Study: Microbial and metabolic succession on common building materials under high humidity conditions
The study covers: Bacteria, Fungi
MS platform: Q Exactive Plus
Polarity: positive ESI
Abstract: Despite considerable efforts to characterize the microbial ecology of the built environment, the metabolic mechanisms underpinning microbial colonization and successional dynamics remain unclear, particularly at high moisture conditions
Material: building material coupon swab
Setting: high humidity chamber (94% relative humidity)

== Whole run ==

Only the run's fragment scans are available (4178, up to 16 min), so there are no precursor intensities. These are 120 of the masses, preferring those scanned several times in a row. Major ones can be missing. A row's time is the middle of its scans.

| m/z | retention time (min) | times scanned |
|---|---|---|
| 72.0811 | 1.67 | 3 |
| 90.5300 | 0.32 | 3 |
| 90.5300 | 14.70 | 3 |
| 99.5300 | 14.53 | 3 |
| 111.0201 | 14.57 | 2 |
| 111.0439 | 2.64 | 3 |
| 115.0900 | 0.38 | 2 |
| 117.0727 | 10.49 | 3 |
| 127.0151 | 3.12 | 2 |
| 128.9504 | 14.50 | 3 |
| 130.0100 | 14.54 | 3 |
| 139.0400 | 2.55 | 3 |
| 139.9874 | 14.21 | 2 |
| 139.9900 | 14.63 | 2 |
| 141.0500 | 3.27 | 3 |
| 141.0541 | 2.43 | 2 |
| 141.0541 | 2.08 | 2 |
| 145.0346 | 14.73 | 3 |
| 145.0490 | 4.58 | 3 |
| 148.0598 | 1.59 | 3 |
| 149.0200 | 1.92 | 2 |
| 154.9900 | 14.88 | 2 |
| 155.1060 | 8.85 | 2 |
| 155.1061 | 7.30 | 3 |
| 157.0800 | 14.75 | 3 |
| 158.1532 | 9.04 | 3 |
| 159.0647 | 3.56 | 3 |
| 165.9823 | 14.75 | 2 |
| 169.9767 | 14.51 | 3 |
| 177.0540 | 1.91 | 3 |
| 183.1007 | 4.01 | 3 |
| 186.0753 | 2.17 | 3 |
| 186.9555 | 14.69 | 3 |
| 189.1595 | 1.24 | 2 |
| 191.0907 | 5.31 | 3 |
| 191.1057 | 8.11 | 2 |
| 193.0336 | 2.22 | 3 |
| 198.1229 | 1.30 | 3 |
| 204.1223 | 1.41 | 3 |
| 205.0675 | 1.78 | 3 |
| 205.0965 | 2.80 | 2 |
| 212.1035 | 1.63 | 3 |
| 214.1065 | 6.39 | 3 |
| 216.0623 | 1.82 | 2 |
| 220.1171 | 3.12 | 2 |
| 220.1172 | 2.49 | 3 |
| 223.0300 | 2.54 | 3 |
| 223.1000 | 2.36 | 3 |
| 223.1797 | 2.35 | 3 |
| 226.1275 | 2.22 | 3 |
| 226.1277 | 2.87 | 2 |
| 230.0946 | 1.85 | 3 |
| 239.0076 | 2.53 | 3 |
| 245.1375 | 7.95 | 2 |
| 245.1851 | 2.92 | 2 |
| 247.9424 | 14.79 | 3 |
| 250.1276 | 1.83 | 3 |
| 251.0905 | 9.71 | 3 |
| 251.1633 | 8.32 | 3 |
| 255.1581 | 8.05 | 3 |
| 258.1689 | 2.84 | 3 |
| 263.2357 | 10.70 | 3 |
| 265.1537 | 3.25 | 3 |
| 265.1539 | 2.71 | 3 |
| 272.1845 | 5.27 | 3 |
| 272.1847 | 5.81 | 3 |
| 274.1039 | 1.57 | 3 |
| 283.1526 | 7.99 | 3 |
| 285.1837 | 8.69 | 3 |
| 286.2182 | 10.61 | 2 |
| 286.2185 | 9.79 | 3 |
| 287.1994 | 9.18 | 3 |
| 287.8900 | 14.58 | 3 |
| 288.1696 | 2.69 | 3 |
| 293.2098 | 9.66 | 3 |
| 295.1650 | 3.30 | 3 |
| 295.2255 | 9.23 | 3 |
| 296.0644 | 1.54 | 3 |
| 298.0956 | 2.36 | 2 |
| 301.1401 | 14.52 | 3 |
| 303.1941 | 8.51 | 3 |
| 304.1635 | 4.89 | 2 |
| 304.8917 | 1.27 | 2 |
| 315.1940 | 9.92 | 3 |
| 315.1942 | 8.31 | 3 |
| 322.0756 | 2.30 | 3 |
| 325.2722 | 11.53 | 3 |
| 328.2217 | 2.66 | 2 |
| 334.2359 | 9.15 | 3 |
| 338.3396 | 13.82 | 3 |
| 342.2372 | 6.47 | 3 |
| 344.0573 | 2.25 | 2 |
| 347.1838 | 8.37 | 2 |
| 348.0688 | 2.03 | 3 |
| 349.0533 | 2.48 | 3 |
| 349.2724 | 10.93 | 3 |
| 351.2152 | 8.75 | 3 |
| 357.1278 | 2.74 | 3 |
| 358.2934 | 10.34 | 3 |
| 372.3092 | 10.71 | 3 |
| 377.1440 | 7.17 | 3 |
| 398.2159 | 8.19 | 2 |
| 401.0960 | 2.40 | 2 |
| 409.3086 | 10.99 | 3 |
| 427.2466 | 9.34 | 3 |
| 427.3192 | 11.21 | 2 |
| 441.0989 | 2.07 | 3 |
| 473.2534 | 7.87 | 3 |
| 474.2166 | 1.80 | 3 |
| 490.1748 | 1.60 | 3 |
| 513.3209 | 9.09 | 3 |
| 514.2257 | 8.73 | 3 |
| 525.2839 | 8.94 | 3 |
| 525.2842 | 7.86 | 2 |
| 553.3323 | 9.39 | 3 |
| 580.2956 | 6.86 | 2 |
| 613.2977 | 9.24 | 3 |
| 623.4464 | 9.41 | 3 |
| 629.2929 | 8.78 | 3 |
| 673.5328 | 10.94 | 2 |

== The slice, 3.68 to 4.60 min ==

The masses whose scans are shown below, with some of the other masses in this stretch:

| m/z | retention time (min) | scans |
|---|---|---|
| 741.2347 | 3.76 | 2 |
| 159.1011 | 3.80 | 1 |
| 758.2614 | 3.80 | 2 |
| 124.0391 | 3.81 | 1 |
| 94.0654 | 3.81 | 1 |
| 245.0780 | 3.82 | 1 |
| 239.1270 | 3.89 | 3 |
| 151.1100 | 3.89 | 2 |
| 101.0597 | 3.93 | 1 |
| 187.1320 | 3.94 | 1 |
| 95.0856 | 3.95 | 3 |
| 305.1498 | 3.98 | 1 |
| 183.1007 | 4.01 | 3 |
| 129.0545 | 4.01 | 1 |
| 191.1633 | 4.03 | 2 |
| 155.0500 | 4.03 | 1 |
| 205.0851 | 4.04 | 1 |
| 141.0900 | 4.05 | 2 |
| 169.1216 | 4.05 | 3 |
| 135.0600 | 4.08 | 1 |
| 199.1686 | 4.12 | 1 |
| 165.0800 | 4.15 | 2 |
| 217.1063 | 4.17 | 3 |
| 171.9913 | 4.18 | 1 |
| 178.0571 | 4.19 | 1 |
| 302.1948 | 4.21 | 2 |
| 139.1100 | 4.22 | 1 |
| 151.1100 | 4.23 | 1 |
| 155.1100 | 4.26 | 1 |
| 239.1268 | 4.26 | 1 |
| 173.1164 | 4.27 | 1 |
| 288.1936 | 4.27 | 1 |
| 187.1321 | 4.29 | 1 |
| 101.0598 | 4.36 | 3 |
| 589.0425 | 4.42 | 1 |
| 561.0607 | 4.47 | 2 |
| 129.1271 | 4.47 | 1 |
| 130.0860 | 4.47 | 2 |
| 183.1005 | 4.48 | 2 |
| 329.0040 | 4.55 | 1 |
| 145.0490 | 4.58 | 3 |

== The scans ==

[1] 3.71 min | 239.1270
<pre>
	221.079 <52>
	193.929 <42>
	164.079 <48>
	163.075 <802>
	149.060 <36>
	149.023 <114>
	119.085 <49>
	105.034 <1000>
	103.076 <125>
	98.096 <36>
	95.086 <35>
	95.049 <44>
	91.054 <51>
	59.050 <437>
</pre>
C13H19O4+; most likely C13H18O4 as [M+H]+. No structure assigned.
Chance of each structure for C13H18O4 [M+H]+: 2-[2-(2-methoxyethoxy)ethoxy]-1-phenylethanone, COCCOCCOCC(=O)c1ccccc1 (14%); 1-(2-hydroxypropoxy)propan-2-yl benzoate, CC(O)COCC(C)OC(=O)c1ccccc1 (9%); none of these (77%)
Peaks: 59.050: C3H7O+; 91.054: C7H7+; 95.049: C6H7O+; 103.076: C5H11O2+; 105.034: C7H5O+; 119.085: C9H11+; 163.075: C10H11O2+ (loss of C3H8O2)

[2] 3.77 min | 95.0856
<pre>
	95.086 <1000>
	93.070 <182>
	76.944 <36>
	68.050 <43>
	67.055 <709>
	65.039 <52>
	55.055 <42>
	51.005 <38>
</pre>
Ion formula C7H11+; adduct and structure open.
Peaks: 55.055: C4H7+ (loss of C3H4); 65.039: C5H5+ (loss of C2H6); 67.055: C5H7+ (loss of C2H4); 95.086: precursor

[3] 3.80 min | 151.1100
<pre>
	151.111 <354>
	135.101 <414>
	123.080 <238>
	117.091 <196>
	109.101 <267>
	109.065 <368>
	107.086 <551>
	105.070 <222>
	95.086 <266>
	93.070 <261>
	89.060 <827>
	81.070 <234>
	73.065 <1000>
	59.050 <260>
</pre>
Ion formula C10H15O+; adduct and structure open.
Peaks: 59.050: C3H7O+ (loss of C7H8); 73.065: C4H9O+ (loss of C6H6); 81.070: C6H9+ (loss of C4H6O); 93.070: C7H9+ (loss of C3H6O); 95.086: C7H11+ (loss of C3H4O); 105.070: C8H9+ (loss of C2H6O); 107.086: C8H11+ (loss of C2H4O); 109.065: C7H9O+ (loss of C3H6); 109.101: C8H13+ (loss of C2H2O); 123.080: C8H11O+ (loss of C2H4); 151.111: precursor

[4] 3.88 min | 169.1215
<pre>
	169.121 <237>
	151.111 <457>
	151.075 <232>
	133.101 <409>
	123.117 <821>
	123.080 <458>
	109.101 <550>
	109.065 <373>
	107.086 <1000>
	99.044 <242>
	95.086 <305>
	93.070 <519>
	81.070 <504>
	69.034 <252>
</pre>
Ion formula C10H17O2+; adduct and structure open.
Peaks: 69.034: C4H5O+; 81.070: C6H9+ (loss of C4H8O2); 93.070: C7H9+ (loss of C3H8O2); 95.086: C7H11+ (loss of C3H6O2); 99.044: C5H7O2+ (loss of C5H10); 107.086: C8H11+ (loss of C2H6O2); 109.065: C7H9O+ (loss of C3H8O); 109.101: C8H13+ (loss of C2H4O2); 123.080: C8H11O+ (loss of C2H6O); 123.117: C9H15+ (loss of CH2O2); 133.101: C10H13+ (loss of 2 H2O); 151.111: C10H15O+ (loss of H2O); 169.121: precursor

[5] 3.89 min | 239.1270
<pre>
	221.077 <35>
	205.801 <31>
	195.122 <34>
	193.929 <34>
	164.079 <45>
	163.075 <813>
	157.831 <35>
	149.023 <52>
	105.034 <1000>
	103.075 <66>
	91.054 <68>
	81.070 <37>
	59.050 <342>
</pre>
C13H19O4+; most likely C13H18O4 as [M+H]+. No structure assigned.
Chance of each structure for C13H18O4 [M+H]+: 2-[2-(2-methoxyethoxy)ethoxy]-1-phenylethanone, COCCOCCOCC(=O)c1ccccc1 (14%); 1-(2-hydroxypropoxy)propan-2-yl benzoate, CC(O)COCC(C)OC(=O)c1ccccc1 (9%); none of these (77%)
Peaks: 59.050: C3H7O+; 91.054: C7H7+; 103.075: C5H11O2+; 105.034: C7H5O+; 163.075: C10H11O2+ (loss of C3H8O2)

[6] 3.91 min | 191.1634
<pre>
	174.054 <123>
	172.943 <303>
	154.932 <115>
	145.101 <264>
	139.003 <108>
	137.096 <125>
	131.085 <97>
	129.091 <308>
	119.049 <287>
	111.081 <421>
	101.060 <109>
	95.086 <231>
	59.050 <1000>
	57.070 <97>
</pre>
Ion formula C10H23O3+; adduct and structure open.
Chance of each structure for C10H22O3 [M+H]+: 1-(1-butoxypropan-2-yloxy)propan-2-ol, CCCCOCC(C)OCC(C)O (11%); CCOCCCC(OCC)OCC (in silico) (3%); none of these (86%)
Peaks: 57.070: C4H9+; 59.050: C3H7O+; 95.086: C7H11+; 101.060: C5H9O2+; 111.081: C7H11O+; 129.091: C7H13O2+

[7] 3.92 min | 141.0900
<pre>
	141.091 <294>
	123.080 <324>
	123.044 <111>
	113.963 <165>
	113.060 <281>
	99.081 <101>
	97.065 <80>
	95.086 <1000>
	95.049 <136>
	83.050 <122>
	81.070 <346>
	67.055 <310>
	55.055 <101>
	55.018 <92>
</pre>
Ion formula C8H13O2+; adduct and structure open.
Peaks: 55.018: C3H3O+ (loss of C5H10O); 55.055: C4H7+ (loss of C4H6O2); 67.055: C5H7+ (loss of C3H6O2); 81.070: C6H9+ (loss of C2H4O2); 83.050: C5H7O+ (loss of C3H6O); 95.049: C6H7O+ (loss of C2H6O); 95.086: C7H11+ (loss of CH2O2); 97.065: C6H9O+ (loss of C2H4O); 99.081: C6H11O+ (loss of C2H2O); 113.060: C6H9O2+ (loss of C2H4); 123.080: C8H11O+ (loss of H2O); 141.091: precursor

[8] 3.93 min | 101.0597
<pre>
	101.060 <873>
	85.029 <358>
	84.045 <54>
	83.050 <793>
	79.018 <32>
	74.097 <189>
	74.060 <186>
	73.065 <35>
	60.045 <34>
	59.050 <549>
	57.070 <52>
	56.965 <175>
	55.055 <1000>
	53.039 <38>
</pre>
Ion formula C5H9O2+; adduct and structure open. Possibly formed in the source.
Peaks: 55.055: C4H7+ (loss of CH2O2); 57.070: C4H9+ (loss of CO2); 59.050: C3H7O+ (loss of C2H2O); 83.050: C5H7O+ (loss of H2O); 85.029: C4H5O2+ (loss of CH4); 101.060: precursor

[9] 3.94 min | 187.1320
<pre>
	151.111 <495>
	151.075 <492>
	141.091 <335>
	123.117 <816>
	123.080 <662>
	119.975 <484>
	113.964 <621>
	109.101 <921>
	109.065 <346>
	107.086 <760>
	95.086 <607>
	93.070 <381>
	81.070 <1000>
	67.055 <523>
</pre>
Ion formula C10H19O3+; adduct and structure open.
Peaks: 67.055: C5H7+; 81.070: C6H9+; 93.070: C7H9+; 95.086: C7H11+ (loss of C3H8O3); 107.086: C8H11+; 109.065: C7H9O+; 109.101: C8H13+ (loss of C2H6O3); 123.080: C8H11O+; 123.117: C9H15+ (loss of CH2O2 + H2O); 141.091: C8H13O2+ (loss of C2H6O); 151.111: C10H15O+ (loss of 2 H2O)

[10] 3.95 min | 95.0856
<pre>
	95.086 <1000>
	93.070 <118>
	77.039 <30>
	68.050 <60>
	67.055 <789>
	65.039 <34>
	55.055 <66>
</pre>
Ion formula C7H11+; adduct and structure open.
Peaks: 55.055: C4H7+ (loss of C3H4); 65.039: C5H5+ (loss of C2H6); 67.055: C5H7+ (loss of C2H4); 95.086: precursor

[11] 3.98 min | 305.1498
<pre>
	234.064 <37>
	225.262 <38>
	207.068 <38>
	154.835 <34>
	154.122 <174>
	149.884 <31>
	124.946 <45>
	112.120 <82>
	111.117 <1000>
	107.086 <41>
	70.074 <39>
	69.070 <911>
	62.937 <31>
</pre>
By mass alone: 111.117 C8H15+, 69.070 C5H9+. Tentative formulas, best first: C16H21N2O4+, score 0.13.

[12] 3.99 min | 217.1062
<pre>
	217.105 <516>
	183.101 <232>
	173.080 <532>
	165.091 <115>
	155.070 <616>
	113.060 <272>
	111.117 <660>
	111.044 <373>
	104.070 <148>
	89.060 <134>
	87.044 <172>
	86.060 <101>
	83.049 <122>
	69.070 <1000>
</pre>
Ion formula C10H17O5+; adduct and structure open.
Peaks: 69.070: C5H9+; 83.049: C5H7O+; 87.044: C4H7O2+; 89.060: C4H9O2+; 111.044: C6H7O2+; 111.117: C8H15+; 113.060: C6H9O2+; 155.070: C8H11O3+ (loss of C2H6O2); 173.080: C8H13O4+ (loss of C2H4O); 217.105: precursor

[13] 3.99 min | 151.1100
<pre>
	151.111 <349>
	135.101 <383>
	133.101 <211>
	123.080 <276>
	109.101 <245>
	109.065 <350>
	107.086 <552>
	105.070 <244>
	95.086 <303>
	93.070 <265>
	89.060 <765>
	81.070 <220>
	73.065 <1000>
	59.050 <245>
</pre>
Ion formula C10H15O+; adduct and structure open.
Peaks: 59.050: C3H7O+ (loss of C7H8); 73.065: C4H9O+ (loss of C6H6); 81.070: C6H9+ (loss of C4H6O); 93.070: C7H9+ (loss of C3H6O); 95.086: C7H11+ (loss of C3H4O); 105.070: C8H9+ (loss of C2H6O); 107.086: C8H11+ (loss of C2H4O); 109.065: C7H9O+ (loss of C3H6); 109.101: C8H13+ (loss of C2H2O); 123.080: C8H11O+ (loss of C2H4); 133.101: C10H13+ (loss of H2O); 151.111: precursor

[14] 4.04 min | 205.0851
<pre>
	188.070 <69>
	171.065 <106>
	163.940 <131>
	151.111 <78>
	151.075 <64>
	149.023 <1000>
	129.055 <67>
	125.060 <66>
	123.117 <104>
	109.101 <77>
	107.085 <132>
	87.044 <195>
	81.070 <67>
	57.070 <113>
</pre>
Ion formula C12H13O3+; adduct and structure open.
Chance of each structure for C12H14O4 [M+H-H2O]+: Monobutyl phthalate, CCCCOC(=O)c1ccccc1C(=O)O (27%); Diethyl phthalate, CCOC(=O)c1ccccc1C(=O)OCC (4%); none of these (69%)
Peaks: 57.070: C4H9+; 81.070: C6H9+; 87.044: C4H7O2+; 107.085: C8H11+ (loss of C4H2O3); 125.060: C7H9O2+ (loss of C5H4O); 129.055: C6H9O3+ (loss of C6H4); 149.023: C8H5O3+ (loss of C4H8); 151.075: C9H11O2+ (loss of C3H2O)

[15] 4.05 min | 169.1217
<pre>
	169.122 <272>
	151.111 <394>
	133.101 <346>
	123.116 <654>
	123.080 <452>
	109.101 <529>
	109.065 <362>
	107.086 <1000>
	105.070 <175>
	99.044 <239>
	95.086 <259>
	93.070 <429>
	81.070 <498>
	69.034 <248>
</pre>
Ion formula C10H17O2+; adduct and structure open.
Peaks: 69.034: C4H5O+; 81.070: C6H9+ (loss of C4H8O2); 93.070: C7H9+ (loss of C3H8O2); 95.086: C7H11+ (loss of C3H6O2); 99.044: C5H7O2+ (loss of C5H10); 105.070: C8H9+; 107.086: C8H11+ (loss of C2H6O2); 109.065: C7H9O+ (loss of C3H8O); 109.101: C8H13+ (loss of C2H4O2); 123.080: C8H11O+ (loss of C2H6O); 123.116: C9H15+ (loss of CH2O2); 133.101: C10H13+ (loss of 2 H2O); 151.111: C10H15O+ (loss of H2O); 169.122: precursor

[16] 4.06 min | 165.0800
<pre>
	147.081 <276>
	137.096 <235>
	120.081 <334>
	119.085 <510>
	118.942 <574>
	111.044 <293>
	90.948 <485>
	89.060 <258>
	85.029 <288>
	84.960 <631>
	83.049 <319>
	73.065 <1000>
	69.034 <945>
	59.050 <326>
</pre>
By mass alone: 120.081 C8H10N+, 119.085 C9H11+, 111.044 C6H7O2+, 73.065 C4H9O+, 59.050 C3H7O+.

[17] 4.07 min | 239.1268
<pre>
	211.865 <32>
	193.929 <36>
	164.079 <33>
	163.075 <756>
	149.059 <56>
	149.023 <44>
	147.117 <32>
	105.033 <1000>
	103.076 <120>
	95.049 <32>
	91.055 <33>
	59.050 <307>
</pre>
C13H19O4+; most likely C13H18O4 as [M+H]+. No structure assigned.
Chance of each structure for C13H18O4 [M+H]+: 2-[2-(2-methoxyethoxy)ethoxy]-1-phenylethanone, COCCOCCOCC(=O)c1ccccc1 (14%); 1-(2-hydroxypropoxy)propan-2-yl benzoate, CC(O)COCC(C)OC(=O)c1ccccc1 (9%); none of these (77%)
Peaks: 59.050: C3H7O+; 103.076: C5H11O2+; 105.033: C7H5O+; 149.059: C9H9O2+ (loss of C4H10O2); 163.075: C10H11O2+ (loss of C3H8O2)

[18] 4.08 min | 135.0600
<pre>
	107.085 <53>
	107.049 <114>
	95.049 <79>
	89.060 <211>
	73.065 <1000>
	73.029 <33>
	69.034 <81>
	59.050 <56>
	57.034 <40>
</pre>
By mass alone: 73.065 C4H9O+, 59.050 C3H7O+.

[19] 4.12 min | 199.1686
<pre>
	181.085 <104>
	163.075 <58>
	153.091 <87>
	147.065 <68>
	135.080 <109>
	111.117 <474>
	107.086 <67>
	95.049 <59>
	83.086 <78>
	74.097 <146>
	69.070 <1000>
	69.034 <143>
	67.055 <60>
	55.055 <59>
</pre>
Ion formula C12H23O2+; adduct and structure open.
Peaks: 55.055: C4H7+; 67.055: C5H7+; 69.034: C4H5O+; 69.070: C5H9+; 83.086: C6H11+; 95.049: C6H7O+; 107.086: C8H11+; 111.117: C8H15+ (loss of C4H8O2)

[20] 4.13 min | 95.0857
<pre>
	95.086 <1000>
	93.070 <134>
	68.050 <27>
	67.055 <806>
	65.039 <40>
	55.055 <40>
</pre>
Ion formula C7H11+; adduct and structure open.
Peaks: 55.055: C4H7+ (loss of C3H4); 65.039: C5H5+ (loss of C2H6); 67.055: C5H7+ (loss of C2H4); 95.086: precursor

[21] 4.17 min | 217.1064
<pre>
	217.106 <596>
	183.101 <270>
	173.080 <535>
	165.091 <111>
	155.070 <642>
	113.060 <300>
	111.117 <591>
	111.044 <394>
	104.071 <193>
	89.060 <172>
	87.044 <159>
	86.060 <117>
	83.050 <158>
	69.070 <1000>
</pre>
Ion formula C10H17O5+; adduct and structure open.
Peaks: 69.070: C5H9+; 83.050: C5H7O+; 87.044: C4H7O2+; 89.060: C4H9O2+; 111.044: C6H7O2+; 111.117: C8H15+; 113.060: C6H9O2+; 155.070: C8H11O3+ (loss of C2H6O2); 173.080: C8H13O4+ (loss of C2H4O); 217.106: precursor

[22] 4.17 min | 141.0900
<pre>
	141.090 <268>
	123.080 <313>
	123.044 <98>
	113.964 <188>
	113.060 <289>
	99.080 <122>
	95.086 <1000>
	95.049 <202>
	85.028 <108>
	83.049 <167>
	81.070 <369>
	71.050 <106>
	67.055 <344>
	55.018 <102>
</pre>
C8H13O2+; most likely C8H12O2 as [M+H]+. No structure assigned.
Peaks: 55.018: C3H3O+ (loss of C5H10O); 67.055: C5H7+ (loss of C3H6O2); 71.050: C4H7O+ (loss of C4H6O); 81.070: C6H9+ (loss of C2H4O2); 83.049: C5H7O+ (loss of C3H6O); 85.028: C4H5O2+ (loss of C4H8); 95.049: C6H7O+ (loss of C2H6O); 95.086: C7H11+ (loss of CH2O2); 99.080: C6H11O+ (loss of C2H2O); 113.060: C6H9O2+ (loss of C2H4); 123.080: C8H11O+ (loss of H2O); 141.090: precursor

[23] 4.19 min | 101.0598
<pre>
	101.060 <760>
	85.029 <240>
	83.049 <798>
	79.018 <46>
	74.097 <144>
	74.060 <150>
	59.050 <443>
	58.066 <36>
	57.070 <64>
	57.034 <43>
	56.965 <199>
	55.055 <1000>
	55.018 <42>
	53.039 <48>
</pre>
Ion formula C5H9O2+; adduct and structure open. Possibly formed in the source.
Peaks: 53.039: C4H5+ (loss of CH4O2); 55.018: C3H3O+ (loss of C2H6O); 55.055: C4H7+ (loss of CH2O2); 57.034: C3H5O+ (loss of C2H4O); 57.070: C4H9+ (loss of CO2); 59.050: C3H7O+ (loss of C2H2O); 83.049: C5H7O+ (loss of H2O); 85.029: C4H5O2+ (loss of CH4); 101.060: precursor

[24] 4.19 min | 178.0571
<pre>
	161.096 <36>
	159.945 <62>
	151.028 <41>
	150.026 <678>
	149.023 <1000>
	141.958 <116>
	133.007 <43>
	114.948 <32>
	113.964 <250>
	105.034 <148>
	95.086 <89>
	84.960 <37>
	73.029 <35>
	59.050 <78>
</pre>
Precursor loses C2H4 to 150.026.

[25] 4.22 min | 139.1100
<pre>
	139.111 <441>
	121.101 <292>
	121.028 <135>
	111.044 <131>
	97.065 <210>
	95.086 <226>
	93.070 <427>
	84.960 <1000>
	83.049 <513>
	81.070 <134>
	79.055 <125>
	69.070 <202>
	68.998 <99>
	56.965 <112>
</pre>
Precursor loses H2O to 121.101. By mass alone: 121.101 C9H13+, 97.065 C6H9O+, 95.086 C7H11+, 93.070 C7H9+, 81.070 C6H9+, 79.055 C6H7+, 69.070 C5H9+.

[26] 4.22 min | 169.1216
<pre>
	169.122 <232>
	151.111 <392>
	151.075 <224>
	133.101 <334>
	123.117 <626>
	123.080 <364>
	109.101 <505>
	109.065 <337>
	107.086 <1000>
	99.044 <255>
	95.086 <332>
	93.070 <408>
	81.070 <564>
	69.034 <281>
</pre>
Ion formula C10H17O2+; adduct and structure open.
Peaks: 69.034: C4H5O+; 81.070: C6H9+ (loss of C4H8O2); 93.070: C7H9+ (loss of C3H8O2); 95.086: C7H11+ (loss of C3H6O2); 99.044: C5H7O2+ (loss of C5H10); 107.086: C8H11+ (loss of C2H6O2); 109.065: C7H9O+ (loss of C3H8O); 109.101: C8H13+ (loss of C2H4O2); 123.080: C8H11O+ (loss of C2H6O); 123.117: C9H15+ (loss of CH2O2); 133.101: C10H13+ (loss of 2 H2O); 151.111: C10H15O+ (loss of H2O); 169.122: precursor

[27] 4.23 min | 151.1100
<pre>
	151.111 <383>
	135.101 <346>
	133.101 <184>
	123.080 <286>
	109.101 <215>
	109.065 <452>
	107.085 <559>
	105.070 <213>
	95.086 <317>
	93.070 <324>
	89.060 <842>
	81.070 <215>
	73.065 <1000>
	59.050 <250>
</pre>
Ion formula C10H15O+; adduct and structure open.
Peaks: 59.050: C3H7O+ (loss of C7H8); 73.065: C4H9O+ (loss of C6H6); 81.070: C6H9+ (loss of C4H6O); 93.070: C7H9+ (loss of C3H6O); 95.086: C7H11+ (loss of C3H4O); 105.070: C8H9+ (loss of C2H6O); 107.085: C8H11+ (loss of C2H4O); 109.065: C7H9O+ (loss of C3H6); 109.101: C8H13+ (loss of C2H2O); 123.080: C8H11O+ (loss of C2H4); 133.101: C10H13+ (loss of H2O); 151.111: precursor

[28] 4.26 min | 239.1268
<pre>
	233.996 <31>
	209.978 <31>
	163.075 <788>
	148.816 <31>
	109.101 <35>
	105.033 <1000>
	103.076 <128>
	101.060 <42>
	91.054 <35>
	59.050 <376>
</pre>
C13H19O4+; most likely C13H18O4 as [M+H]+. No structure assigned.
Chance of each structure for C13H18O4 [M+H]+: 2-[2-(2-methoxyethoxy)ethoxy]-1-phenylethanone, COCCOCCOCC(=O)c1ccccc1 (14%); 1-(2-hydroxypropoxy)propan-2-yl benzoate, CC(O)COCC(C)OC(=O)c1ccccc1 (9%); none of these (77%)
Peaks: 59.050: C3H7O+; 101.060: C5H9O2+; 103.076: C5H11O2+; 105.033: C7H5O+; 163.075: C10H11O2+ (loss of C3H8O2)

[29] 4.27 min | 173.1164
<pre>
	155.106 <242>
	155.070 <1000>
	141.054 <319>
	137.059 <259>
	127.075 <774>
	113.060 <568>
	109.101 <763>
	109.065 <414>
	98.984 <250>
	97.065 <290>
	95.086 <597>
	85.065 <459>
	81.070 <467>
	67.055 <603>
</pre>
C9H17O3+; most likely C9H16O3 as [M+H]+. No structure assigned.
Peaks: 67.055: C5H7+; 81.070: C6H9+ (loss of C3H8O3); 85.065: C5H9O+ (loss of C4H8O2); 95.086: C7H11+ (loss of C2H6O3); 97.065: C6H9O+ (loss of C3H8O2); 109.065: C7H9O+; 109.101: C8H13+ (loss of CH2O2 + H2O); 113.060: C6H9O2+ (loss of C3H8O); 127.075: C7H11O2+ (loss of C2H6O); 155.106: C9H15O2+ (loss of H2O)

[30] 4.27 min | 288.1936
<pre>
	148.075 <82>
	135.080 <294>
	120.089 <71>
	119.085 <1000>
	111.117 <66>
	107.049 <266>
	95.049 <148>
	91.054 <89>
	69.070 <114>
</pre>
C18H26NO2+; most likely C18H22O2 as [M+NH4]+. No structure assigned. Class: Benzene and substituted derivatives.
Chance of each structure for C18H22O2 [M+NH4]+: Dicumyl peroxide, CC(C)(OOC(C)(C)c1ccccc1)c1ccccc1 (10%); none of these (90%)
Peaks: 69.070: C5H9+; 91.054: C7H7+; 95.049: C6H7O+; 107.049: C7H7O+; 111.117: C8H15+; 119.085: C9H11+; 135.080: C9H11O+

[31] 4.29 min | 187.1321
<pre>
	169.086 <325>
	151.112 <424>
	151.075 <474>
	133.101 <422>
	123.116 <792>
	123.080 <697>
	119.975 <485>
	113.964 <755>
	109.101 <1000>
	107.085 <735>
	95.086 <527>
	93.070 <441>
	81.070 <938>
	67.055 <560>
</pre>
C10H19O3+; most likely C10H18O3 as [M+H]+. No structure assigned.
Peaks: 67.055: C5H7+; 81.070: C6H9+; 93.070: C7H9+; 95.086: C7H11+ (loss of C3H8O3); 107.085: C8H11+; 109.101: C8H13+ (loss of C2H6O3); 123.080: C8H11O+; 123.116: C9H15+ (loss of CH2O2 + H2O); 133.101: C10H13+ (loss of 3 H2O); 151.112: C10H15O+ (loss of 2 H2O)

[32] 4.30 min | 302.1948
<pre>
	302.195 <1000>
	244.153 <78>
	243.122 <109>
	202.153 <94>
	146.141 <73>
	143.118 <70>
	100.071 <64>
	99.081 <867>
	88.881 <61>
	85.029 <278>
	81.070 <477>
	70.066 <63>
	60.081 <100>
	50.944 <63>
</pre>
C15H28NO5+; most likely C15H27NO5 as [M+H]+. No structure assigned.
Peaks: 60.081: C3H10N+; 70.066: C4H8N+; 81.070: C6H9+; 85.029: C4H5O2+; 99.081: C6H11O+; 243.122: C12H19O5+ (loss of C3H9N); 244.153: C12H22NO4+ (loss of C3H6O); 302.195: precursor

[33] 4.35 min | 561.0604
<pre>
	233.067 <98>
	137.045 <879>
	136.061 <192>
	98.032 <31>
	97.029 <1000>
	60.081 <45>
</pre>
Best ion formula, uncertain: C15H23N4O15P2+. Class: Purine nucleotides.
Peaks: 60.081: C3H10N+; 97.029: C5H5O2+; 136.061: C4H10NO4+; 137.045: C5H5N4O+; 233.067: C10H9N4O3+

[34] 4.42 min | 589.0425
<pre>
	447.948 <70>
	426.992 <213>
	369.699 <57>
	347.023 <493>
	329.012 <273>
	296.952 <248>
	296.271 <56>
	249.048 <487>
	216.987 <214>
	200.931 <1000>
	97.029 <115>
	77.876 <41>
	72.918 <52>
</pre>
[M+Na]+ of C15H24N2O17P2; a weak lead is Uridine diphosphate glucose, O=c1nc(O)ccn1C1OC(COP(=O)(O)OP(=O)(O)OC2OC(CO)C(O)C(O)C2O)C(O)C1O or something close to it. Class: Pyrimidine nucleotides.
Peaks: 97.029: C5H5O2+; 216.987: C5H7NaO6P+; 426.992: C9H14N2NaO12P2+

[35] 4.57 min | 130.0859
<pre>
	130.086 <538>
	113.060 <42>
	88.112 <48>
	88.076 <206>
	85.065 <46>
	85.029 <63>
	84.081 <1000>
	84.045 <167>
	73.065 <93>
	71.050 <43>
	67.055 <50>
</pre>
C6H12NO2+; most likely C6H11NO2 as [M+H]+. No structure assigned.
Peaks: 67.055: C5H7+ (loss of CH5NO2); 71.050: C4H7O+ (loss of C2H5NO); 73.065: C4H9O+ (loss of C2H3NO); 84.045: C4H6NO+ (loss of C2H6O); 84.081: C5H10N+ (loss of CH2O2); 85.029: C4H5O2+ (loss of C2H7N); 85.065: C5H9O+ (loss of CH3NO); 88.076: C4H10NO+ (loss of C2H2O); 113.060: C6H9O2+ (loss of NH3); 130.086: precursor

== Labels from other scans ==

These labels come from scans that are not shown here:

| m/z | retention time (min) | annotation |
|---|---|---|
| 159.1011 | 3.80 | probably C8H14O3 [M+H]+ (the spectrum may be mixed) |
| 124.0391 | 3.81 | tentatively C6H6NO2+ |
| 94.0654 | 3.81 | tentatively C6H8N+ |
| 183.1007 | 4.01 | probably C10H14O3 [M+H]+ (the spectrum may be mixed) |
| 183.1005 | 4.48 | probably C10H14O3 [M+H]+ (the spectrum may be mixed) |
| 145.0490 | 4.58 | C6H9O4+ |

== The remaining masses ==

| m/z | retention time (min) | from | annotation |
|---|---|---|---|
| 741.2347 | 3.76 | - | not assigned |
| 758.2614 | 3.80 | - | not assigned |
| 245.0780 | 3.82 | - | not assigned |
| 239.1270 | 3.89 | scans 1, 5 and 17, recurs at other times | probably C13H18O4 [M+H]+ (perhaps background, or a peak's tail) |
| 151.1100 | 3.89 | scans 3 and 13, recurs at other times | C10H15O+ (perhaps background, or a peak's tail) |
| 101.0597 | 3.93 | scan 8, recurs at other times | C5H9O2+ (perhaps background, or a peak's tail) |
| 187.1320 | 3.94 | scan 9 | C10H19O3+ |
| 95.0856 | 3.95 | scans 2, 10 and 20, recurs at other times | C7H11+ (perhaps background, or a peak's tail) |
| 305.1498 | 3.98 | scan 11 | not assigned |
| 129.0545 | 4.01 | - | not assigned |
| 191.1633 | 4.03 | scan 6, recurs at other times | C10H23O3+ (perhaps background, or a peak's tail) |
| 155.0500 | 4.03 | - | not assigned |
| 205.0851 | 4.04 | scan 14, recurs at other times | C12H13O3+ (perhaps background, or a peak's tail) |
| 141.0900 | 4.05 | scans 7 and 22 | probably C8H12O2 [M+H]+ |
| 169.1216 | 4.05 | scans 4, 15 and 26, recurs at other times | C10H17O2+ (perhaps background, or a peak's tail) |
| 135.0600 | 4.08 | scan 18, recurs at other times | not assigned (perhaps background, or a peak's tail) |
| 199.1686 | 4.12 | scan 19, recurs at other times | C12H23O2+ (perhaps background, or a peak's tail) |
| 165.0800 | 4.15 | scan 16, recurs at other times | not assigned (perhaps background, or a peak's tail) |
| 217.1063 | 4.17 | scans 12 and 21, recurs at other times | C10H17O5+ (perhaps background, or a peak's tail) |
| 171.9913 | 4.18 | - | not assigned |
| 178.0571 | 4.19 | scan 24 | not assigned |
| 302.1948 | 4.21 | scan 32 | probably C15H27NO5 [M+H]+ |
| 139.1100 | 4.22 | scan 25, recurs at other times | not assigned (perhaps background, or a peak's tail) |
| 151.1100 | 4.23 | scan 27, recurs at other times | C10H15O+ (perhaps background, or a peak's tail) |
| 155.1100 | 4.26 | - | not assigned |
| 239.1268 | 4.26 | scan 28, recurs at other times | probably C13H18O4 [M+H]+ (perhaps background, or a peak's tail) |
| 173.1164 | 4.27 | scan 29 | probably C9H16O3 [M+H]+ |
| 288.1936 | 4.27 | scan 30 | probably C18H22O2 [M+NH4]+ |
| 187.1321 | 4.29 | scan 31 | probably C10H18O3 [M+H]+ |
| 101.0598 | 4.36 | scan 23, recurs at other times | C5H9O2+ (perhaps background, or a peak's tail) |
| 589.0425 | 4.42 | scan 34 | tentatively Uridine diphosphate glucose or an isomer, C15H24N2O17P2 [M+Na]+ |
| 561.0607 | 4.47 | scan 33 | tentatively C15H23N4O15P2+ |
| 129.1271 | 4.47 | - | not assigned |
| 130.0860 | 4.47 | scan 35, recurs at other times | probably C6H11NO2 [M+H]+ (perhaps background, or a peak's tail) |
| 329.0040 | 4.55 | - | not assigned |